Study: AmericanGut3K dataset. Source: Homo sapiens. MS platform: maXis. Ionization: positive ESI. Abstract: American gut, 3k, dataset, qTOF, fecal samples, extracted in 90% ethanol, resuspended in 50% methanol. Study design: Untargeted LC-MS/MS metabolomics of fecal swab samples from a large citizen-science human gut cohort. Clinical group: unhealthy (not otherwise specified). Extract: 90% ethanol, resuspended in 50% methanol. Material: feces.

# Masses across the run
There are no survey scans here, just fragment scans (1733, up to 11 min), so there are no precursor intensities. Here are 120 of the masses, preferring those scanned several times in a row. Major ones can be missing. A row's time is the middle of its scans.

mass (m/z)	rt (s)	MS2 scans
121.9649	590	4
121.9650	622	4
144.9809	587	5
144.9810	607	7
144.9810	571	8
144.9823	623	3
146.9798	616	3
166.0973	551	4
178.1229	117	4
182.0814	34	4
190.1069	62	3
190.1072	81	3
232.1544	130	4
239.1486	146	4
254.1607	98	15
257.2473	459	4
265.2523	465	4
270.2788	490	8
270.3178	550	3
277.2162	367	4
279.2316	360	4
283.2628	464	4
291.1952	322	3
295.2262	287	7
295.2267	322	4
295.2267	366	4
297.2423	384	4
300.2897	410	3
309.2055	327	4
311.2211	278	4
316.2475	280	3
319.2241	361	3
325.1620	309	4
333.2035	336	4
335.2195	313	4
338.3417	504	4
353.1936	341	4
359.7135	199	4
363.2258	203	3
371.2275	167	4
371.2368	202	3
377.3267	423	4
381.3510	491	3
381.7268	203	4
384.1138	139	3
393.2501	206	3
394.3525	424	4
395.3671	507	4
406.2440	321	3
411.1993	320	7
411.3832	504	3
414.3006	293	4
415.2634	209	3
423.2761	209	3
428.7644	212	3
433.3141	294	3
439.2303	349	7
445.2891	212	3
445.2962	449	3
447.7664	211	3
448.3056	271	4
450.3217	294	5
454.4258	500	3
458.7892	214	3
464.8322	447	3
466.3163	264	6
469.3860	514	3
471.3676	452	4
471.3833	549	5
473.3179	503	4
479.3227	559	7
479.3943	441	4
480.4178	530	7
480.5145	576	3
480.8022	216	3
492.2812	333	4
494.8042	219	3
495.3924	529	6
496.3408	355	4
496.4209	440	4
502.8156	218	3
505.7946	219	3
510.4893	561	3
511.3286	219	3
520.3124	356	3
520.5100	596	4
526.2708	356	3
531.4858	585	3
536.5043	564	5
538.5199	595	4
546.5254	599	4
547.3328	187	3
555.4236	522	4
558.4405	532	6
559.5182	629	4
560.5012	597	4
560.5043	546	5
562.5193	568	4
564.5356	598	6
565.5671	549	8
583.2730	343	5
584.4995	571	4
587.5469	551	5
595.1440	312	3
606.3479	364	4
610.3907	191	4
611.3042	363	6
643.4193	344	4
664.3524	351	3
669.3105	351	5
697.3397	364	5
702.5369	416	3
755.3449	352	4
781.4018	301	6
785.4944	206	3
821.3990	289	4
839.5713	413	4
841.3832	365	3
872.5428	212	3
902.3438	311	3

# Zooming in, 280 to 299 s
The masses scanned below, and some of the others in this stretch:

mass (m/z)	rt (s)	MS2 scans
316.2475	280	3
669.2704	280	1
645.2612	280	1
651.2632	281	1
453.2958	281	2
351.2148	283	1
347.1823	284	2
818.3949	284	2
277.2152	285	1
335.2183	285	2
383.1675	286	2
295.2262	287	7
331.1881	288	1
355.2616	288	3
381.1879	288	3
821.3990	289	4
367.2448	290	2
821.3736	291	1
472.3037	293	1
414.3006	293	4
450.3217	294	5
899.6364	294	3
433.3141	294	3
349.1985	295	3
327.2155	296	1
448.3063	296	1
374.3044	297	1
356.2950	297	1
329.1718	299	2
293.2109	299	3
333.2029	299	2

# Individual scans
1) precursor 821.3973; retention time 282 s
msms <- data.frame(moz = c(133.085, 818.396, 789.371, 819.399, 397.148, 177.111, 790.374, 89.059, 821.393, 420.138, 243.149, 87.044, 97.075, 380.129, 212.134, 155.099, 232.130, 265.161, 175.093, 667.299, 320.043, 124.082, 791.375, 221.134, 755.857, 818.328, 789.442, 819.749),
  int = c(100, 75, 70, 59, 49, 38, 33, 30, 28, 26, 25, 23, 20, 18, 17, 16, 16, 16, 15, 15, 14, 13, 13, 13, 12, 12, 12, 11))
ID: Tentative composition C43H57N4O12+. This scan alone may not settle the call. Estimated probability 0.73.
Structure candidates for C43H56N4O12 [M+H]+, most likely first:
- COC1C=COC2(C)Oc3c(C)c(O)c4c(c3C2=O)C(=O)C(C=NN2CCN(C)CC2)=C(NC(=O)C(C)=CC=CC(C)C(O)C(C)C(O)C(C)C(OC(C)=O)C1C)C4=O: 0.24
- COC1C=COC2(C)Oc3c(C)c(O)c4c(O)c(c(C=NN=CN5CCCC5)c(O)c4c3C2=O)NC(=O)C(C)=CC=CC(C)C(O)C(C)C(O)C(C)C(OC(C)=O)C1C: 0.03
- none of these: 0.73

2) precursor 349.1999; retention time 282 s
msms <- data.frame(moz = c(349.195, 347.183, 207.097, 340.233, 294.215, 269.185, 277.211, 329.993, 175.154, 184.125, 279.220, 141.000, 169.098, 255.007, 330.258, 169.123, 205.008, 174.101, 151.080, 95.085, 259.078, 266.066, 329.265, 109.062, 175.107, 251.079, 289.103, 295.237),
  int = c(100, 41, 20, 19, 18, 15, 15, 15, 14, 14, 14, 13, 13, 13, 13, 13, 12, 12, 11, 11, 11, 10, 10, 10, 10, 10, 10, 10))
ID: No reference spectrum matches. Formula: undetermined. Low-mass fragments fit 174.101 C10H12N3+, 95.085 C7H11+.

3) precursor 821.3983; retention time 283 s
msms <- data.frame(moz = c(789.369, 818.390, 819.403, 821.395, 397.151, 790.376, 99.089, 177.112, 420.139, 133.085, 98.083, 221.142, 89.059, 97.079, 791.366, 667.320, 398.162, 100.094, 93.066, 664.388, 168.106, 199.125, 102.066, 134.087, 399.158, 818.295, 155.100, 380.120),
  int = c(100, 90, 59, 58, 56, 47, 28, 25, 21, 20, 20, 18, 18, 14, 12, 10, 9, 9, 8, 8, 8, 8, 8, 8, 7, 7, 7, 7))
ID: Likely formula C43H56N4O12 ([M+H]+, ion C43H57N4O12+). Estimated probability 0.75. Likely class: Naphthofurans.
Structure candidates, most likely first:
- COC1C=COC2(C)Oc3c(C)c(O)c4c(c3C2=O)C(=O)C(C=NN2CCN(C)CC2)=C(NC(=O)C(C)=CC=CC(C)C(O)C(C)C(O)C(C)C(OC(C)=O)C1C)C4=O as [M+H]+: 0.38
- COC1C=COC2(C)Oc3c(C)c(O)c4c(O)c(c(C=NN=CN5CCCC5)c(O)c4c3C2=O)NC(=O)C(C)=CC=CC(C)C(O)C(C)C(O)C(C)C(OC(C)=O)C1C as [M+H]+: 0.04
- COC1C=COC2(C)Oc3c(C)c(O)c4c(O)c(c(C=[N+]([O-])N5CCN(C)CC5)c(O)c4c3C2=O)NC(=O)C(C)=CC=CC(C)C(O)C(C)C(O)C(C)C(OC(C)=O)C1C as [M+H-H2O]+: 0.03
- COC1C=COC2(C)Oc3c(C)c(O)c4c(O)c(c(C=NN5CCN(C)CC5)c(O)c4c3C2=O)NC(=O)C(C)=CC=CC(C)C(=O)C(C)C(O)C(C)C(OC(C)=O)C1C as [M+H]+: 0.03
- none of these: 0.52

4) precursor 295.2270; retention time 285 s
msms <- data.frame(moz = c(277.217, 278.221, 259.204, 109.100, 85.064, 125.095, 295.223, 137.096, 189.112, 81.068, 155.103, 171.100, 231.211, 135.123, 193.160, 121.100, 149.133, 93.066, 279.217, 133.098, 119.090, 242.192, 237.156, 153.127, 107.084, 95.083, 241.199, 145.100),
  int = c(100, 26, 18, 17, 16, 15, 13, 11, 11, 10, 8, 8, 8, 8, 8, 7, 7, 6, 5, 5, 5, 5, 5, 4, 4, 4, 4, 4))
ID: Composition C18H31O3+; not identified further.

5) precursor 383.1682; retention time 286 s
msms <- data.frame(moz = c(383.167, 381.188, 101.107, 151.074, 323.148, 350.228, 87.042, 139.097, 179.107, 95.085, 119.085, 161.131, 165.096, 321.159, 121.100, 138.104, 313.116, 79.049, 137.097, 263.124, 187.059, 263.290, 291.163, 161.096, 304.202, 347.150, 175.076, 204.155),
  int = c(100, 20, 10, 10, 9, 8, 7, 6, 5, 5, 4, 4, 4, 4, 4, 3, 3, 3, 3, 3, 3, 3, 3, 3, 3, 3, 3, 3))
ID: Tentative composition C17H28NaO8+. This scan alone may not settle the call.

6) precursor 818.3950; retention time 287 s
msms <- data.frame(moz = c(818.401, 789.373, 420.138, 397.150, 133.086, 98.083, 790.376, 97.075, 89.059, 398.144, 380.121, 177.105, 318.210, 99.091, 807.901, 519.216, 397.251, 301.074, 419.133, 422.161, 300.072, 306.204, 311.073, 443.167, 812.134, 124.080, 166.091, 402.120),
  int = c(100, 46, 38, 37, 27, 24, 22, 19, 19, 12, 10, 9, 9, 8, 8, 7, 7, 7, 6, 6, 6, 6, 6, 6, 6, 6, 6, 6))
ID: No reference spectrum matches. Formula: undetermined. Low-mass fragments fit 99.091 C5H11N2+, 97.075 C5H9N2+, 89.059 C4H9O2+.

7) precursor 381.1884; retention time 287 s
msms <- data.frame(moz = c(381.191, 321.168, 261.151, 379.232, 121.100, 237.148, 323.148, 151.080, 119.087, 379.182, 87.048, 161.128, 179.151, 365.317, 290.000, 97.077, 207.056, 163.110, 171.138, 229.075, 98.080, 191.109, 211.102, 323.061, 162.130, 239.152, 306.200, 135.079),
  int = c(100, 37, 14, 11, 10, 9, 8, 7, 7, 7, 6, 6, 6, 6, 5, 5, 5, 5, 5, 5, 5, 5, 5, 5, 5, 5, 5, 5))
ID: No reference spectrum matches. Formula: undetermined. Low-mass fragments fit 171.138 C10H19O2+, 121.100 C9H13+.

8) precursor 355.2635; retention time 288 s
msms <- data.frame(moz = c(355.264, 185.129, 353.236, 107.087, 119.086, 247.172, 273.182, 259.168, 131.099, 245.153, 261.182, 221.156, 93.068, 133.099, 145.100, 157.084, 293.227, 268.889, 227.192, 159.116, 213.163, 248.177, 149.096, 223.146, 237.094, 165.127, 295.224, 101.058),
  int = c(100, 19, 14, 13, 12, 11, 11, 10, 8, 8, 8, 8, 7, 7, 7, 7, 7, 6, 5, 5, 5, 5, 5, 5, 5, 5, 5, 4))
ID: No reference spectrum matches. Formula: undetermined. Low-mass fragments fit 159.116 C12H15+, 149.096 C10H13O+, 145.100 C11H13+.

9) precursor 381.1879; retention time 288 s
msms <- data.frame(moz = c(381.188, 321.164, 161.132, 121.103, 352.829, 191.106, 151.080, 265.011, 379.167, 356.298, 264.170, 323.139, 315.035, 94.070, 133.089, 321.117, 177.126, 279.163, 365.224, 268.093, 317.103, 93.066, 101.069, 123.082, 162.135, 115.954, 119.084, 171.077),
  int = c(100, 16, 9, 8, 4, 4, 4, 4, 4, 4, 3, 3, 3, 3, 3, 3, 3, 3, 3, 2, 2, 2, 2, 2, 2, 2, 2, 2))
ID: Tentative composition C18H30NaO7+. This scan alone may not settle the call.

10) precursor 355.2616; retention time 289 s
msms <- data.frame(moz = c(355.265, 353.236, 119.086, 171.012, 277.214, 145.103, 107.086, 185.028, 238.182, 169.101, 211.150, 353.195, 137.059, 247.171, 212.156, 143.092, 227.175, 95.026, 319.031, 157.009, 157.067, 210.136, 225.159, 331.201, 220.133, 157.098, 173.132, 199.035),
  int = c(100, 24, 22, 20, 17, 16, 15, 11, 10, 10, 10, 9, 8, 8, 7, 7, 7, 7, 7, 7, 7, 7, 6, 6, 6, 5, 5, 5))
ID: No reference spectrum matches. Formula: undetermined. Precursor loses C6H6 to 277.214. Low-mass fragments fit 173.132 C13H17+, 169.101 C13H13+, 107.086 C8H11+.

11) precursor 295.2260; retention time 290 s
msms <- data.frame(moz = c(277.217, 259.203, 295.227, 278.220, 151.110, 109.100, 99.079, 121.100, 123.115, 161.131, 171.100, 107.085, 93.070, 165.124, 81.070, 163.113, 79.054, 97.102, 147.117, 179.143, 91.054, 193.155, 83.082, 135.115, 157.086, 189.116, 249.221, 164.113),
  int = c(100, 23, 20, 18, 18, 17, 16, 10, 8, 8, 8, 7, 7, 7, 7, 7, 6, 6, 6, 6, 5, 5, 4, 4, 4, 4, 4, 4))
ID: Composition C18H31O3+; not identified further.

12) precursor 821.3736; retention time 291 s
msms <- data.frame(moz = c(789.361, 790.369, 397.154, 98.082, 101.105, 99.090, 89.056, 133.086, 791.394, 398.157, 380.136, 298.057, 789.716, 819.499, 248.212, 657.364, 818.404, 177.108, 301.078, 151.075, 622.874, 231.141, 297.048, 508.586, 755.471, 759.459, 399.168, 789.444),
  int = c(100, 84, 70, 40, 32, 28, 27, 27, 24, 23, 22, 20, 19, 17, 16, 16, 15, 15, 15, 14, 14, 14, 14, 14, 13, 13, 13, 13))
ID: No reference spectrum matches. Formula: undetermined.

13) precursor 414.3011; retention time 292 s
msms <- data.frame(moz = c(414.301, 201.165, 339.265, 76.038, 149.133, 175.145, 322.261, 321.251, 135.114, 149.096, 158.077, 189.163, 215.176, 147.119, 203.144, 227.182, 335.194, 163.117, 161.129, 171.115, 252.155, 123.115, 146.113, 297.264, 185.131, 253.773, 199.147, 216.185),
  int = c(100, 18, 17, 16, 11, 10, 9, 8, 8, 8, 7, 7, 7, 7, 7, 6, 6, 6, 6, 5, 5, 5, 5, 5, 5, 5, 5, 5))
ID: Composition C26H40NO3+; not identified further. May be an in-source fragment.

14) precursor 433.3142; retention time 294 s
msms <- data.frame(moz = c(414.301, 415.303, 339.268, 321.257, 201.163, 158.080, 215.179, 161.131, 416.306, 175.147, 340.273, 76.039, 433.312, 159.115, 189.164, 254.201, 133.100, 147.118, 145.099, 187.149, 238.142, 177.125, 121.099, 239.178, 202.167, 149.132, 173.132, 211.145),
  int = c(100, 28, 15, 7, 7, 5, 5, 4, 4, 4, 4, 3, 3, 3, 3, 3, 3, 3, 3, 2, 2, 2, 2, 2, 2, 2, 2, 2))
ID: Composition C23H45O7+; not identified further. May be an in-source fragment.

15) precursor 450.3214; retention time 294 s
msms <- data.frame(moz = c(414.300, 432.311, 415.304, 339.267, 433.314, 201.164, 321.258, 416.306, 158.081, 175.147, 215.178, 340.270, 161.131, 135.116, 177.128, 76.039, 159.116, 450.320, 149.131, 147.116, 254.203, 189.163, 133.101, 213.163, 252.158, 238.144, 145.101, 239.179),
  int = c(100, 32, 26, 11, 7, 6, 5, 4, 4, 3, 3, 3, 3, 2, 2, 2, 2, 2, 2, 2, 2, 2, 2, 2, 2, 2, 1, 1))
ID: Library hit: Glycoursodeoxycholic acid; C26H43NO5; [M+H]+; CC(CCC(=O)NCC(=O)O)C1CCC2C3C(O)CC4CC(O)CCC4(C)C3CCC12C. Belongs to Lipids and lipid-like molecules > Steroids and steroid derivatives.

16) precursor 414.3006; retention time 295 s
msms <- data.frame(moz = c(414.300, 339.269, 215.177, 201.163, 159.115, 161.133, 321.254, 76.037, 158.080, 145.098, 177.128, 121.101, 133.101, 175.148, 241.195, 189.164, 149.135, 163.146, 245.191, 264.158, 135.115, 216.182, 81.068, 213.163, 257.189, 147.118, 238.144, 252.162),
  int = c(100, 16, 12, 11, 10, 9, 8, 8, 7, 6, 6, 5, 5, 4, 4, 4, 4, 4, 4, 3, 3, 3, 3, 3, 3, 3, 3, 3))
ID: Comes out with scan 15, and the two masses fit one molecule, C26H43NO5, as [M+H]+ there and [M+H-2H2O]+ here. That would make the ion C26H40NO3+.

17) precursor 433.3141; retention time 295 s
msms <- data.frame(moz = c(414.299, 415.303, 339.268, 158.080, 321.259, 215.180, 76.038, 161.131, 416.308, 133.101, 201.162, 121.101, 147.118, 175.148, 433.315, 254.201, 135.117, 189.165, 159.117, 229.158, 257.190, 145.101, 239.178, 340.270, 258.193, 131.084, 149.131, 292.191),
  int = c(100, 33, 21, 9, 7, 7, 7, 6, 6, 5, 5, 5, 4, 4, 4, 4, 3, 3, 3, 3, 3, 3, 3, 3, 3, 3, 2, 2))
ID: Composition C23H45O7+; not identified further. May be an in-source fragment.

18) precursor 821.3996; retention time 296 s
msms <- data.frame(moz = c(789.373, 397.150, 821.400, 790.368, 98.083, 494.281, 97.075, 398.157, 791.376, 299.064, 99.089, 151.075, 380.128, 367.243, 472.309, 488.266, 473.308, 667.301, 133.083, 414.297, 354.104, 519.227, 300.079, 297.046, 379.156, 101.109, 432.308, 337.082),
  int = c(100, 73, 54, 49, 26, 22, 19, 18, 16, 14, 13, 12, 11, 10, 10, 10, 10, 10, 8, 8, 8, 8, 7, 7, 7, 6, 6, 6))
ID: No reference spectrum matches. Formula: undetermined. Precursor loses CH4O to 789.373. Low-mass fragments fit 97.075 C5H9N2+.

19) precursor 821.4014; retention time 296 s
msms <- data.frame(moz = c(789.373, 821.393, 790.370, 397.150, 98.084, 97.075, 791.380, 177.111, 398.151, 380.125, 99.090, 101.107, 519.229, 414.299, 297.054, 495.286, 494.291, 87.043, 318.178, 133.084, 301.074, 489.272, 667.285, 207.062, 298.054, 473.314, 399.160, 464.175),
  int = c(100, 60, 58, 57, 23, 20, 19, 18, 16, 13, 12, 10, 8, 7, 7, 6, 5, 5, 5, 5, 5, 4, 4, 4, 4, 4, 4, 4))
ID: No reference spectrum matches. Formula: undetermined. Precursor loses CH4O to 789.373. Low-mass fragments fit 101.107 C5H13N2+, 97.075 C5H9N2+.

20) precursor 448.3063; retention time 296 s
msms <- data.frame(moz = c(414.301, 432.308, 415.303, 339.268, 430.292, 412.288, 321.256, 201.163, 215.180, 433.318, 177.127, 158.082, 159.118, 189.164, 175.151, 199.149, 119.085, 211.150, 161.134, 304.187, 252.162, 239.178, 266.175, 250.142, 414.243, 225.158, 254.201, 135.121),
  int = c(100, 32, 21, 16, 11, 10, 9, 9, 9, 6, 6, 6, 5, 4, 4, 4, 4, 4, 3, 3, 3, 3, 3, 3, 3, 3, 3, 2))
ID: Composition C26H42NO5+; not identified further.

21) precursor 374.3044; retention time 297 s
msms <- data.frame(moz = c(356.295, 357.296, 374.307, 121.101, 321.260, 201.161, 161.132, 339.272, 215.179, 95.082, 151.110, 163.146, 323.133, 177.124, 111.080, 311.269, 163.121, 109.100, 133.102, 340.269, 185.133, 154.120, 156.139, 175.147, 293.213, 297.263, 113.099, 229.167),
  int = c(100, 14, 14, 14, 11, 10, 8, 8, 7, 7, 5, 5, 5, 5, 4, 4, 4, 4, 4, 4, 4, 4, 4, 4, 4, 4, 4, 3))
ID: Tentative composition C24H40NO2+.

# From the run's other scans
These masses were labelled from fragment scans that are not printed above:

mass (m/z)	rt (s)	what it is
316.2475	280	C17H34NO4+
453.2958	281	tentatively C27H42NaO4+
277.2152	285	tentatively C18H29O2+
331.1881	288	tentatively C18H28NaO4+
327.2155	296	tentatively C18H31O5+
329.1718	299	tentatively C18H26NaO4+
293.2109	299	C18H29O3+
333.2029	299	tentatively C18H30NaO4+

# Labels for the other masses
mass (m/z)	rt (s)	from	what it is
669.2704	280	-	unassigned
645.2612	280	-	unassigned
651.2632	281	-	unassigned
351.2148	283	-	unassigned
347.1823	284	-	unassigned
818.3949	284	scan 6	unassigned
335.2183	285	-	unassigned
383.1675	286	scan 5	tentatively C17H28NaO8+
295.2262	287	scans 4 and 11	probably C18H31O3+
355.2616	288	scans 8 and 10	unassigned
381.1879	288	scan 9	tentatively C18H30NaO7+
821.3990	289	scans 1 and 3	probably C43H56N4O12 [M+H]+
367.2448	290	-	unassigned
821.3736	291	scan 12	unassigned
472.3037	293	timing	probably [M+Na]+ of the molecule that gives 450.3217 (putatively Glycoursodeoxycholic acid)
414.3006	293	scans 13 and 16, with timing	probably [M+H-2H2O]+ of the molecule that gives 450.3217 (putatively Glycoursodeoxycholic acid)
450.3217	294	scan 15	putatively Glycoursodeoxycholic acid, C26H43NO5 [M+H]+
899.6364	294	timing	probably [2M+H]+ of the molecule that gives 450.3217 (putatively Glycoursodeoxycholic acid)
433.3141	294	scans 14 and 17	probably C23H45O7+
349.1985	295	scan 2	unassigned
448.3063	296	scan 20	probably C26H42NO5+
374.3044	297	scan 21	tentatively C24H40NO2+
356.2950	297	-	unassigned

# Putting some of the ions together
- At 294 s, 4 masses probably come from one molecule, putatively Glycoursodeoxycholic acid (C26H43NO5): 450.3217 [M+H]+, 472.3037 [M+Na]+, 414.3006 [M+H-2H2O]+ and 899.6364 [2M+H]+.